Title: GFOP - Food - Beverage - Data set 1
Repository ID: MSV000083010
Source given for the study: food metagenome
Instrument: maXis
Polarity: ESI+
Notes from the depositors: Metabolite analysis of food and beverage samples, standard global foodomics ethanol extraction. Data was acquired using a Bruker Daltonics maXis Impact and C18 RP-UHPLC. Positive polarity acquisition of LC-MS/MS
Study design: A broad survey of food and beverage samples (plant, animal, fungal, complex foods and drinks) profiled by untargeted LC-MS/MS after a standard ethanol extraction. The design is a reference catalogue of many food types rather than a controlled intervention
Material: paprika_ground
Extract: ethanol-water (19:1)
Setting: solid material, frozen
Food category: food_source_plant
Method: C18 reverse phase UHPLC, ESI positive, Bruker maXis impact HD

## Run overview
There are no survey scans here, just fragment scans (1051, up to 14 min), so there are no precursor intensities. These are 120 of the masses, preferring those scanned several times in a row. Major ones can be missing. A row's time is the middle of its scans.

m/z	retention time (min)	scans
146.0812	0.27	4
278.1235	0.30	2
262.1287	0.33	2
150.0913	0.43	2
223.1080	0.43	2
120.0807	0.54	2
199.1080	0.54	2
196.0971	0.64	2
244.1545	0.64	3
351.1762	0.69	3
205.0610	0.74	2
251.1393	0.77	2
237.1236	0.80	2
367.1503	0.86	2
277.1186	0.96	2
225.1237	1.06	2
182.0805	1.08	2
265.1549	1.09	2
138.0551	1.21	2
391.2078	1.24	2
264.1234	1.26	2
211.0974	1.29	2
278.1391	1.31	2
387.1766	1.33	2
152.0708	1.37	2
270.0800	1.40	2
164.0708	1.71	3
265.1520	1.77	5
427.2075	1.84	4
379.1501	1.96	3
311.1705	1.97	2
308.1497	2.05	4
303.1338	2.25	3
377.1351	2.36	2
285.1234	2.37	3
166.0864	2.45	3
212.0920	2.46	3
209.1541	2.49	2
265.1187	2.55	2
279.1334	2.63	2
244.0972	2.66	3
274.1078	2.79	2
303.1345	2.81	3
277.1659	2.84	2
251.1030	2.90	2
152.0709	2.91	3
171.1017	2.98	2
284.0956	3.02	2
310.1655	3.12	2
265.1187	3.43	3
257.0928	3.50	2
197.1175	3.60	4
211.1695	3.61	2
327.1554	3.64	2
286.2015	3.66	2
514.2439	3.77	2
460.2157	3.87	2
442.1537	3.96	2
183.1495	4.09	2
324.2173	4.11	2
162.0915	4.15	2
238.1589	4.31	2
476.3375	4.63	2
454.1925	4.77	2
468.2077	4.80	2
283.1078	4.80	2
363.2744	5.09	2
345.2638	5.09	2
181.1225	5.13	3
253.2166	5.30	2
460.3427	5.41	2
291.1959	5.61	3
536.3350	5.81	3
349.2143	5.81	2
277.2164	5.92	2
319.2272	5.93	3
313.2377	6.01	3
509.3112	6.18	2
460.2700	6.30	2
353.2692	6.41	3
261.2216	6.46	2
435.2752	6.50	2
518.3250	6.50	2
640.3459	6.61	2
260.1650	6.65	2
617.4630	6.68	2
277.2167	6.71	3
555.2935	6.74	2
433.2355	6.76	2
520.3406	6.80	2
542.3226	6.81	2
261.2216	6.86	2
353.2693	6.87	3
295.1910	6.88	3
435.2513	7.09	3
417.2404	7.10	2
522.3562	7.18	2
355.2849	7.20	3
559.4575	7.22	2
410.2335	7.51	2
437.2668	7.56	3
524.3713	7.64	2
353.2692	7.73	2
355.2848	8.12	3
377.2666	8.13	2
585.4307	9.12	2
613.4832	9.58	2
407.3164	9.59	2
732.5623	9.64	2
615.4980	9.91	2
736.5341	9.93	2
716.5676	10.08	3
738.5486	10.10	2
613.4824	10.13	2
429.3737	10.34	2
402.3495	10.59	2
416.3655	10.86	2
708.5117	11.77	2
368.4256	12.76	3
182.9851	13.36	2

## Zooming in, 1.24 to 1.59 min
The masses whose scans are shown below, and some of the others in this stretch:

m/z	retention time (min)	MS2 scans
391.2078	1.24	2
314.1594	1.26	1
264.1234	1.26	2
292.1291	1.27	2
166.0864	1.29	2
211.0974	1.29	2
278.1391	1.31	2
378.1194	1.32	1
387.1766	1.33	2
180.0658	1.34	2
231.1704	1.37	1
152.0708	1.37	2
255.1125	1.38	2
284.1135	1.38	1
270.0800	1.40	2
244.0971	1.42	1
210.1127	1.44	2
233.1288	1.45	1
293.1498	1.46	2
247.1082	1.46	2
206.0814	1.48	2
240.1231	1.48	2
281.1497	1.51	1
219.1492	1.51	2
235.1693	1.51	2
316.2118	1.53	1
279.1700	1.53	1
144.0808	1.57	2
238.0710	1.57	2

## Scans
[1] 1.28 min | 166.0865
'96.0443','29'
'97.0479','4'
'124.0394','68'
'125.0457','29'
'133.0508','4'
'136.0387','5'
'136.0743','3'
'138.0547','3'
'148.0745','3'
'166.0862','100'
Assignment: Likely Phenylalanine, NC(Cc1ccccc1)C(=O)O (C9H11NO2, [M+H]+). Estimated probability 0.88. Class: Carboxylic acids and derivatives. A better scan would help confirm this.
Ranked candidates for C9H11NO2 [M+H]+:
- Phenylalanine, NC(Cc1ccccc1)C(=O)O, p=0.88
- something else, p=0.12

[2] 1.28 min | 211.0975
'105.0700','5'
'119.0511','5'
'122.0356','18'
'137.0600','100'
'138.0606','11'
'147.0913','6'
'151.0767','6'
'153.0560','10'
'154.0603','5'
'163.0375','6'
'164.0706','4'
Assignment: Small ions: 147.0913 C9H11N2+, 137.0600 C8H9O2+.

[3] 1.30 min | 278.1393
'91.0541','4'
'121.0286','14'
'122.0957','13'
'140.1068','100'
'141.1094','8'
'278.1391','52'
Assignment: Assigned product ions: 140.1068 C8H14NO+, 122.0957 C8H12N+, 121.0286 C7H5O2+, 91.0541 C7H7+. Ion C15H20NO4+, likely [M+H]+ of C15H19NO4; structure open. Estimated probability 1.00. Class: Benzene and substituted derivatives.

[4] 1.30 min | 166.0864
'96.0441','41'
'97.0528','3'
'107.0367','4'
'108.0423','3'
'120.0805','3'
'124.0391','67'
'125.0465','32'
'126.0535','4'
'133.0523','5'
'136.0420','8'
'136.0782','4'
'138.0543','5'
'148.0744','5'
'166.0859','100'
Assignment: Assigned ions: 124.0391 C6H6NO2+, 96.0441 C5H6NO+. Ion C9H12NO2+, likely [M+H]+ of C9H11NO2; structure open. Estimated probability 0.88.

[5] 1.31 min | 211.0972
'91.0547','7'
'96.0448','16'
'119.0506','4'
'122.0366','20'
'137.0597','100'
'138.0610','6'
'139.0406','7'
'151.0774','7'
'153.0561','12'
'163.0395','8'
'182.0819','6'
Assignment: Ion formula probably C11H15O4+. This spectrum alone may not be enough to confirm it. Estimated probability 0.67.
Ranked candidates for C11H14O4 [M+H]+:
- COC(=O)CCc1ccc(O)c(OC)c1, p=0.31
- something else, p=0.69

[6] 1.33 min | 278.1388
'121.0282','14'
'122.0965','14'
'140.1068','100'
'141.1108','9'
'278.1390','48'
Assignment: Composition C15H20NO4+; not identified further. Estimated probability 1.00. Class: Benzene and substituted derivatives.

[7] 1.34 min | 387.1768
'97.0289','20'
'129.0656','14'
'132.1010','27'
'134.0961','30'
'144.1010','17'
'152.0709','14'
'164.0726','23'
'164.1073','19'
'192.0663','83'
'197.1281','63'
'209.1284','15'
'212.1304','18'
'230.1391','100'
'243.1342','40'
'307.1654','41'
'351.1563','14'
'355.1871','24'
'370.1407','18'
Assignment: Ranked ion formulas (unconfirmed): C17H27N2O8+ 0.42. Precursor loses 2 H2O to 351.1563. Small ions: 164.1073 C10H14NO+, 152.0709 C8H10NO2+, 134.0961 C9H12N+, 129.0656 C5H9N2O2+, 97.0289 C5H5O2+.

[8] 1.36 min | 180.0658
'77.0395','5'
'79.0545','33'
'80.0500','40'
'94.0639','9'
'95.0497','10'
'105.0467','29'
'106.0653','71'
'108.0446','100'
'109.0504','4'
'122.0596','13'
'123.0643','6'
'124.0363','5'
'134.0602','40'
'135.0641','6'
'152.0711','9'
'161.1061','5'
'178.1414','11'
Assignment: Fragments: 108.0446 C6H6NO+, 106.0653 C7H8N+. Ion C9H10NO3+, likely [M+H]+ of C9H9NO3; structure open. Estimated probability 0.82.
Ranked candidates for C9H9NO3 [M+H]+:
- CC1C(=O)OCc2ccc(C=O)n21, p=0.18
- something else, p=0.82

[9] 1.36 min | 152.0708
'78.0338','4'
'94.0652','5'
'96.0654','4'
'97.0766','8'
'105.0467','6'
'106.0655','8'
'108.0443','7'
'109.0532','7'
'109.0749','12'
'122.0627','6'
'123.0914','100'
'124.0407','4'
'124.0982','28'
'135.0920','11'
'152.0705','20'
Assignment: Fragment formulas: 108.0443 C6H6NO+, 106.0655 C7H8N+, 94.0652 C6H8N+, 78.0338 C5H4N+. Composition C8H10NO2+; not identified further. Much of the strong signal is not assigned to this ion.

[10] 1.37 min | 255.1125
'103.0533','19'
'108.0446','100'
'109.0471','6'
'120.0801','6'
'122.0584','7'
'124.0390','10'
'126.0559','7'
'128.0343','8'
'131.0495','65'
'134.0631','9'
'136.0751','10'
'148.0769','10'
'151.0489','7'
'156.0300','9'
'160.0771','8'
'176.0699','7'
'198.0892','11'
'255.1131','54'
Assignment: Ranked ion formulas (unconfirmed): C15H15N2O2+ 0.46. Small ions: 124.0390 C6H6NO2+, 108.0446 C6H6NO+.

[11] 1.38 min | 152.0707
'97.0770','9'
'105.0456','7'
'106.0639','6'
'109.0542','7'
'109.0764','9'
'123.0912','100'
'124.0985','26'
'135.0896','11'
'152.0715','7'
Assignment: Composition C8H10NO2+; not identified further. Much of the strong signal is not assigned to this ion.

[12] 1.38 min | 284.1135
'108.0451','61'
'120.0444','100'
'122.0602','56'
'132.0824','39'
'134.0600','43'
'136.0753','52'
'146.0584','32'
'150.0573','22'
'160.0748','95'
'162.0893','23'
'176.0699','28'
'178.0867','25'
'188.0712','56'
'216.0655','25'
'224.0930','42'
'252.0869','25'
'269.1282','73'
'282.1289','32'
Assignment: Fragment formulas: 160.0748 C10H10NO+, 120.0444 C7H6NO+, 108.0451 C6H6NO+. Ion formula probably C13H18NO6+. Estimated probability 0.66.
Ranked candidates for C13H17NO6 [M+H]+:
- COc1ncc(C)cc1CCC(O)(CC(=O)O)C(=O)O, p=0.10
- COC(=O)c1ccccc1NC1OC(CO)C(O)C1O, p=0.06
- OCC1OC(O)C(N=Cc2ccccc2O)C(O)C1O, p=0.04
- something else, p=0.80

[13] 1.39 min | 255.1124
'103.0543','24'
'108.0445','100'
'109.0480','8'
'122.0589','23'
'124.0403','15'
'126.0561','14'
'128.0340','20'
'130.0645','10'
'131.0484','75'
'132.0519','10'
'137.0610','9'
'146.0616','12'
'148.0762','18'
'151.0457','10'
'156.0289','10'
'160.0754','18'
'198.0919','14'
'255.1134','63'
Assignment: Small ions: 108.0445 C6H6NO+, 103.0543 C8H7+.

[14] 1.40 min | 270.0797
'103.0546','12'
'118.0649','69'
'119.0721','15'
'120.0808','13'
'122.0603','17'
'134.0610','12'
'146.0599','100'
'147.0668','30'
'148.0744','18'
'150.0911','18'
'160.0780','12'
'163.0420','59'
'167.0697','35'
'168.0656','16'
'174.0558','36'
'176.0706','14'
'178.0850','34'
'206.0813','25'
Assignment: Ranked ion formulas (unconfirmed): C12H16NO4S+ 0.34. Small ions: 168.0656 C8H10NO3+, 150.0911 C9H12NO+, 122.0603 C7H8NO+, 120.0808 C8H10N+, 118.0649 C8H8N+.

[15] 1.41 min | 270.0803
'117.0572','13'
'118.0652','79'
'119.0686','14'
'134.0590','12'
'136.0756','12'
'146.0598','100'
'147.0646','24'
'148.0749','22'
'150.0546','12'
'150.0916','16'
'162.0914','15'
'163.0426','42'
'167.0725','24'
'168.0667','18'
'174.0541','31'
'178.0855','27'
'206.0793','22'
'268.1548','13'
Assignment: Ranked ion formulas (unconfirmed): C12H16NO4S+ 0.11. Small ions: 150.0916 C9H12NO+, 136.0756 C8H10NO+, 118.0652 C8H8N+.

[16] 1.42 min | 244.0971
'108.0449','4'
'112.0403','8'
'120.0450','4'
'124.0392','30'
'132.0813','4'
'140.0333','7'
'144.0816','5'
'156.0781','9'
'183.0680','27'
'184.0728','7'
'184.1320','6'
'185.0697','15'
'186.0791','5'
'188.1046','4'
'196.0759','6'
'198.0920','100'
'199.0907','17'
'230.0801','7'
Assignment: Peaks explained: 198.0920 C13H12NO+, 196.0759 C13H10NO+, 144.0816 C10H10N+, 140.0333 C6H6NO3+, 124.0392 C6H6NO2+, 112.0403 C5H6NO2+. Ion C14H14NO3+, likely [M+H]+ of C14H13NO3; structure open. Estimated probability 0.78.

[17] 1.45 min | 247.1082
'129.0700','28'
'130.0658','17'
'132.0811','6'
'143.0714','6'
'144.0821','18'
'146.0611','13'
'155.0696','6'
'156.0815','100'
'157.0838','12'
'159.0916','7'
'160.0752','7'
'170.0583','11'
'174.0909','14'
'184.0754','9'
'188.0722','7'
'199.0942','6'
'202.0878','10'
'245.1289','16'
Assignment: Peaks explained: 156.0815 C11H10N+, 130.0658 C9H8N+, 129.0700 C10H9+. Ion C13H15N2O3+, likely [M+H]+ of C13H14N2O3; structure open. Estimated probability 0.96.
Ranked candidates for C13H14N2O3 [M+H]+:
- O=C(O)C1Cc2c([nH]c3ccccc23)C(CO)N1, p=0.38
- 3-(2-acetyl-1H-indol-3-yl)-2-aminopropanoic acid, CC(=O)c1[nH]c2ccccc2c1CC(N)C(=O)O, p=0.04
- 3-(3-acetylindol-3-yl)-2-aminopropanoic acid, CC(=O)C1(CC(N)C(=O)O)C=Nc2ccccc21, p=0.03
- something else, p=0.55

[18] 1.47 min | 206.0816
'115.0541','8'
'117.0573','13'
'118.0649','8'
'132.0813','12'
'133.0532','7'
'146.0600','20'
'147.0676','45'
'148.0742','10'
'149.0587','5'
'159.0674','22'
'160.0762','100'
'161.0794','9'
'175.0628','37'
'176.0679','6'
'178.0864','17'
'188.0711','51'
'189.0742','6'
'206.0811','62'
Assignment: Assigned product ions: 188.0711 C11H10NO2+, 178.0864 C10H12NO2+, 160.0762 C10H10NO+, 146.0600 C9H8NO+, 132.0813 C9H10N+, 115.0541 C9H7+. Composition C11H12NO3+; not identified further. Estimated probability 1.00.

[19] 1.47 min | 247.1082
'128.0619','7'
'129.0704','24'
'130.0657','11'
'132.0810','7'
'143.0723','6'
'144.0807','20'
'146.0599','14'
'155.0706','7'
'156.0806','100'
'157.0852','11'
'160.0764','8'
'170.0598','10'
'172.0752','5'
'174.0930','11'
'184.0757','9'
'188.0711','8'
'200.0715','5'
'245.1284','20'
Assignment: Fragments: 156.0806 C11H10N+, 146.0599 C9H8NO+, 144.0807 C10H10N+, 129.0704 C10H9+. Ion C13H15N2O3+, likely [M+H]+ of C13H14N2O3; structure open. Estimated probability 0.96.
Ranked candidates for C13H14N2O3 [M+H]+:
- O=C(O)C1Cc2c([nH]c3ccccc23)C(CO)N1, p=0.38
- 3-(2-acetyl-1H-indol-3-yl)-2-aminopropanoic acid, CC(=O)c1[nH]c2ccccc2c1CC(N)C(=O)O, p=0.04
- 3-(3-acetylindol-3-yl)-2-aminopropanoic acid, CC(=O)C1(CC(N)C(=O)O)C=Nc2ccccc21, p=0.03
- something else, p=0.55

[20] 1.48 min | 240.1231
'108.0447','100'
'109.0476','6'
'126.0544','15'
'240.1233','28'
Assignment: Ion formula probably C12H18NO4+. This spectrum alone may not be enough to confirm it. Estimated probability 0.74.

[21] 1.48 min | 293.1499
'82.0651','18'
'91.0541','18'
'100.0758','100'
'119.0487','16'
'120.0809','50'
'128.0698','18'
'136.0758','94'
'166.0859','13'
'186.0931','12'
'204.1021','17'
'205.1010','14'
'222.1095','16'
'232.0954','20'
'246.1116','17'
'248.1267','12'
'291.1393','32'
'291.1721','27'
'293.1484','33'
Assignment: Fragments: 136.0758 C8H10NO+, 120.0809 C8H10N+, 100.0758 C5H10NO+. Ion C15H21N2O4+, likely [M+H]+ of C15H20N2O4; structure open. Estimated probability 0.81. Class: Carboxylic acids and derivatives.

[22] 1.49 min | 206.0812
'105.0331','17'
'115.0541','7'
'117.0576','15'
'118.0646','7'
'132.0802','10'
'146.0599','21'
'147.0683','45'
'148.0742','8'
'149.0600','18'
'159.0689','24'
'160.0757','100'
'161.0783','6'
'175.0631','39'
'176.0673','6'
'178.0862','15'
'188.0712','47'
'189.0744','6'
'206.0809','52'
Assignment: Fragments: 188.0712 C11H10NO2+, 160.0757 C10H10NO+, 146.0599 C9H8NO+. Ion C11H12NO3+, likely [M+H]+ of C11H11NO3; structure open. Estimated probability 0.92.

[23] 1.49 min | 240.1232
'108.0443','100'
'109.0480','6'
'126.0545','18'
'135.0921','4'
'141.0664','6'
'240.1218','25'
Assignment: Ion formula probably C12H18NO4+. This spectrum alone may not be enough to confirm it. Estimated probability 0.75.

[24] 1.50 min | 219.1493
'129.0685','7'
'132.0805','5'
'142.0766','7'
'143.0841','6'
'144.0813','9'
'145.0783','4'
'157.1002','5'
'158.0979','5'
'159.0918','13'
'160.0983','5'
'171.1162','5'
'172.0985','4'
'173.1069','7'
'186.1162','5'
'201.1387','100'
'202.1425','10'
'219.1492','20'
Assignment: Assigned product ions: 201.1387 C13H17N2+, 159.0918 C10H11N2+, 144.0813 C10H10N+. Ion C13H19N2O+, likely [M+H]+ of C13H18N2O; structure open. Estimated probability 0.96.

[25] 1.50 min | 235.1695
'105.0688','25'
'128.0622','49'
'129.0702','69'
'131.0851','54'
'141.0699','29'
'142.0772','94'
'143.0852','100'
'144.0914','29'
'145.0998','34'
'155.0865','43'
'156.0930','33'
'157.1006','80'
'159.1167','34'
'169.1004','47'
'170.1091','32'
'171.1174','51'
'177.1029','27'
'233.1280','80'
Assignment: Peaks explained: 157.1006 C12H13+, 131.0851 C10H11+, 129.0702 C10H9+. Ion C15H23O2+, likely [M+H]+ of C15H22O2; structure open. Estimated probability 0.76.

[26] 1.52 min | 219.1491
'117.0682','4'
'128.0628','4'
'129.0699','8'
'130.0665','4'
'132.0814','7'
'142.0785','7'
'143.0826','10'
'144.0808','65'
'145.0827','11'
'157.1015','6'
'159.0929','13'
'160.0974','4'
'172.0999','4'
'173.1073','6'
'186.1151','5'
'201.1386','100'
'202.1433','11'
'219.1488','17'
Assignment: Fragment formulas: 201.1386 C13H17N2+, 144.0808 C10H10N+. Ion C13H19N2O+, likely [M+H]+ of C13H18N2O; structure open. Estimated probability 0.96.

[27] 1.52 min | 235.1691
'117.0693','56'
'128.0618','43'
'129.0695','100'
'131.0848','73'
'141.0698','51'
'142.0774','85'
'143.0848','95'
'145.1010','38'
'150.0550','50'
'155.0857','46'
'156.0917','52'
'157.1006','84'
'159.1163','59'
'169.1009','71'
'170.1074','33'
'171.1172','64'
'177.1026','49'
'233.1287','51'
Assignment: Small ions: 145.1010 C11H13+.

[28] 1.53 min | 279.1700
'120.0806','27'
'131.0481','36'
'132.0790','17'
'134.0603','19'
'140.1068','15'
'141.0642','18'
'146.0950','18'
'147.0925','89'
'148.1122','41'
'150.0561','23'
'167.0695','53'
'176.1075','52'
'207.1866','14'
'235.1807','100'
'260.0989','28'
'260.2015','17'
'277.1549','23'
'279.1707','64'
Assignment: Precursor loses CO2 to 235.1807. Small ions: 148.1122 C10H14N+, 140.1068 C8H14NO+, 120.0806 C8H10N+. Often a marker: 120.0806 (phenylalanine immonium); isomers are possible.

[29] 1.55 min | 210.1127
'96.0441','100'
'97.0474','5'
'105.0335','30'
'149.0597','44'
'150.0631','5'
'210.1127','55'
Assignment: Assigned product ions: 149.0597 C9H9O2+, 105.0335 C7H5O+, 96.0441 C5H6NO+. Composition C11H16NO3+; not identified further. Estimated probability 0.96.
Ranked candidates for C11H15NO3 [M+H]+:
- N,N-bis(2-hydroxyethyl)benzamide, O=C(c1ccccc1)N(CCO)CCO, p=0.22
- something else, p=0.78

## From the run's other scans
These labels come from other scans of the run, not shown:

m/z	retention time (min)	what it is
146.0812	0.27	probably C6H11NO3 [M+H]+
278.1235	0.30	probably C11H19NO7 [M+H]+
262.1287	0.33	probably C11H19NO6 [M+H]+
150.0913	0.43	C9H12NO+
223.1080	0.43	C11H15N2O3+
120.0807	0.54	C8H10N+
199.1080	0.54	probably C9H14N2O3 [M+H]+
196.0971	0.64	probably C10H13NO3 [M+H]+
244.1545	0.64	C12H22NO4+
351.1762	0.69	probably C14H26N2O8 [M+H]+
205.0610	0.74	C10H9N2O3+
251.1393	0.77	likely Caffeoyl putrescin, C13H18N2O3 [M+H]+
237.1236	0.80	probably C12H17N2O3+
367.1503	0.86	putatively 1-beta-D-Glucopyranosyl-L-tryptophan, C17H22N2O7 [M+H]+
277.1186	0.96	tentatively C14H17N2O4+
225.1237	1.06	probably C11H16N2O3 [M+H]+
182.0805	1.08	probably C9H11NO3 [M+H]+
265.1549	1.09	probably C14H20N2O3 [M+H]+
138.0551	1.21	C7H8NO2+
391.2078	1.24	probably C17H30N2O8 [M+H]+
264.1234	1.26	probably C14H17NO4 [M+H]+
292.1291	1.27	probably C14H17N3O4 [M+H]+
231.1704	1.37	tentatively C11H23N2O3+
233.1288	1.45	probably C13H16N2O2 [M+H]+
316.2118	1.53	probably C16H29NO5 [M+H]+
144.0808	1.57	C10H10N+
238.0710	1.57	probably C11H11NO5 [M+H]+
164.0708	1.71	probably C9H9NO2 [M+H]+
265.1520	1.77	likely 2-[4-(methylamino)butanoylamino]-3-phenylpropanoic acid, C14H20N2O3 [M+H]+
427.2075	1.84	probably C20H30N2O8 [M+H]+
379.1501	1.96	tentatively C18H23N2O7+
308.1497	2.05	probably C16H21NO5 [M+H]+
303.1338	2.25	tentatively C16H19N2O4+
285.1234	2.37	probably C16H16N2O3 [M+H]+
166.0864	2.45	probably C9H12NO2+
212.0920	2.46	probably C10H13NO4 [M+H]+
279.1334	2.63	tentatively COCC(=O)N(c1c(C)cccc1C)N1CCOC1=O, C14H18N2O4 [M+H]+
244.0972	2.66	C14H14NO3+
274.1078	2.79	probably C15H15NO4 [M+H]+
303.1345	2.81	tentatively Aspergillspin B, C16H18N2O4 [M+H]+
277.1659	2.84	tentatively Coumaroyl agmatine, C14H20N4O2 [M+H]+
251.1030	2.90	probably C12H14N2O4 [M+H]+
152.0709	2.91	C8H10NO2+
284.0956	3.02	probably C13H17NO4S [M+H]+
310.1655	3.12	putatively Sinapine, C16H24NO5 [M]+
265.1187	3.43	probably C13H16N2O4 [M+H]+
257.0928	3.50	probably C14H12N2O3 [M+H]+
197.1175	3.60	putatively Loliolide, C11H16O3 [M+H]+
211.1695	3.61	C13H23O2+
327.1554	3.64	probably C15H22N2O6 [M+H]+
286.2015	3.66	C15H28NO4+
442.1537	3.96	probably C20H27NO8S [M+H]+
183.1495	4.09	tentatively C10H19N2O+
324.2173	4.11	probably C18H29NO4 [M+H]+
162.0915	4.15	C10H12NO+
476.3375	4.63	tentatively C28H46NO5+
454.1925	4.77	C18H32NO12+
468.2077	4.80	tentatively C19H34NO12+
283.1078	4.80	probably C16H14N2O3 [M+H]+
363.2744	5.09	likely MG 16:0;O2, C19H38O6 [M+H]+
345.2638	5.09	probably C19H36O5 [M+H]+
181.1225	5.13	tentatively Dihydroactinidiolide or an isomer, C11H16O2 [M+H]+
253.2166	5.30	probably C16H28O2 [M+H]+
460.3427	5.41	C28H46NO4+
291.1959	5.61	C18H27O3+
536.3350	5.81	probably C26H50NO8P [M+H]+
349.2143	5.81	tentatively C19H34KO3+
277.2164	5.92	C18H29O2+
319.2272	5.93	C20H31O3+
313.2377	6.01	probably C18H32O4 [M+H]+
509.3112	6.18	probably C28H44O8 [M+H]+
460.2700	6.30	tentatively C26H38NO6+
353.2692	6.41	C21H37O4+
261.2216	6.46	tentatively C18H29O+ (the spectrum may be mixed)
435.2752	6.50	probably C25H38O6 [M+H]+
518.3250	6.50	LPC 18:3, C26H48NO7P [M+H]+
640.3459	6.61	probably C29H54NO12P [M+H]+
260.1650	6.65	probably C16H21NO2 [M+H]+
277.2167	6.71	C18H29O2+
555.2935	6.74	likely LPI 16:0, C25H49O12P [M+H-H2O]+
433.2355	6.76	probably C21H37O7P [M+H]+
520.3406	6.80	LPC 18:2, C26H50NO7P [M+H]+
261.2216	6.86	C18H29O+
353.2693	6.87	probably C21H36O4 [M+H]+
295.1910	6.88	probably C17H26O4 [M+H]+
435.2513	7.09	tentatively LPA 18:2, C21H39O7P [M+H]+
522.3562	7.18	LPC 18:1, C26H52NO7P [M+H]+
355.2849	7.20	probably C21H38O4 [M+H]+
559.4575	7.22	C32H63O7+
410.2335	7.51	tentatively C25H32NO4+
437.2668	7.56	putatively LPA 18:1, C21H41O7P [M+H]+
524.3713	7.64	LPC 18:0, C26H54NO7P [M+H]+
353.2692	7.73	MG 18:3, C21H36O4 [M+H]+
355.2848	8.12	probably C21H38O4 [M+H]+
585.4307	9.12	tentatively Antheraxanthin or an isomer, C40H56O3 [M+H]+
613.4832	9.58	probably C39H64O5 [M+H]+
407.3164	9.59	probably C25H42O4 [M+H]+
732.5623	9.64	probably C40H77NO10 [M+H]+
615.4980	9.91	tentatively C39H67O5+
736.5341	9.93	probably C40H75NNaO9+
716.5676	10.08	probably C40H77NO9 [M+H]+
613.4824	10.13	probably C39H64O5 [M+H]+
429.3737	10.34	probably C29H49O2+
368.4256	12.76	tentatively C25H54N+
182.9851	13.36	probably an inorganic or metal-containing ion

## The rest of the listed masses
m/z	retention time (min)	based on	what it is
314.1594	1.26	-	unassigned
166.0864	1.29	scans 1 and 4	likely Phenylalanine, C9H11NO2 [M+H]+
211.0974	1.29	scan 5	tentatively C11H15O4+
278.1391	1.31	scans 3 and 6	probably C15H19NO4 [M+H]+
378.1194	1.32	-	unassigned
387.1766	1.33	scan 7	unassigned
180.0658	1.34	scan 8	probably C9H9NO3 [M+H]+
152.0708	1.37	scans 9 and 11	probably C8H10NO2+ (the spectrum may be mixed)
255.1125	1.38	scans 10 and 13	unassigned
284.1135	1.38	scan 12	tentatively C13H18NO6+
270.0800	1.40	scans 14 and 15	unassigned
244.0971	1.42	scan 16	probably C14H13NO3 [M+H]+
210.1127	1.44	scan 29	C11H16NO3+
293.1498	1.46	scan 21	probably C15H20N2O4 [M+H]+
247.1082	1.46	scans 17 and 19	probably C13H14N2O3 [M+H]+
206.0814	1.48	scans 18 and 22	probably C11H11NO3 [M+H]+
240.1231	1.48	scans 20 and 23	tentatively C12H18NO4+
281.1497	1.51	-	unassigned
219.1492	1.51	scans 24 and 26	probably C13H18N2O [M+H]+
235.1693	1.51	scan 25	probably C15H22O2 [M+H]+
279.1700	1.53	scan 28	unassigned
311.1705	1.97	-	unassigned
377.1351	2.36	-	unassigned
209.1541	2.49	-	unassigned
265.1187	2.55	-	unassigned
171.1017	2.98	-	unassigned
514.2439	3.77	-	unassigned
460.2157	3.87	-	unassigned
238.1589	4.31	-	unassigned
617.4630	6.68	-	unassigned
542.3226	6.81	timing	probably [M+Na]+ of the molecule that gives 520.3406 (LPC 18:2)
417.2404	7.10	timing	probably [M+H-H2O]+ of the molecule that gives 435.2513 (tentatively LPA 18:2)
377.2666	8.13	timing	probably [M+Na]+ of the molecule that gives 355.2848 (C21H38O4)
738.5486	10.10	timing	probably [M+Na]+ of the molecule that gives 716.5676 (C40H77NO9)
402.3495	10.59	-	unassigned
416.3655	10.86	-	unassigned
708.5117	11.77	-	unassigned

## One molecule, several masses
- At 6.80 min, 2 masses probably come from one molecule, LPC 18:2 (C26H50NO7P): 520.3406 [M+H]+ and 542.3226 [M+Na]+.
- At 7.09 min, 2 masses probably come from one molecule, tentatively LPA 18:2 (C21H39O7P): 435.2513 [M+H]+ and 417.2404 [M+H-H2O]+.
- At 8.12 min, 2 masses probably come from one molecule, C21H38O4: 355.2848 [M+H]+ and 377.2666 [M+Na]+.
- At 10.08 min, 2 masses probably come from one molecule, C40H77NO9: 716.5676 [M+H]+ and 738.5486 [M+Na]+.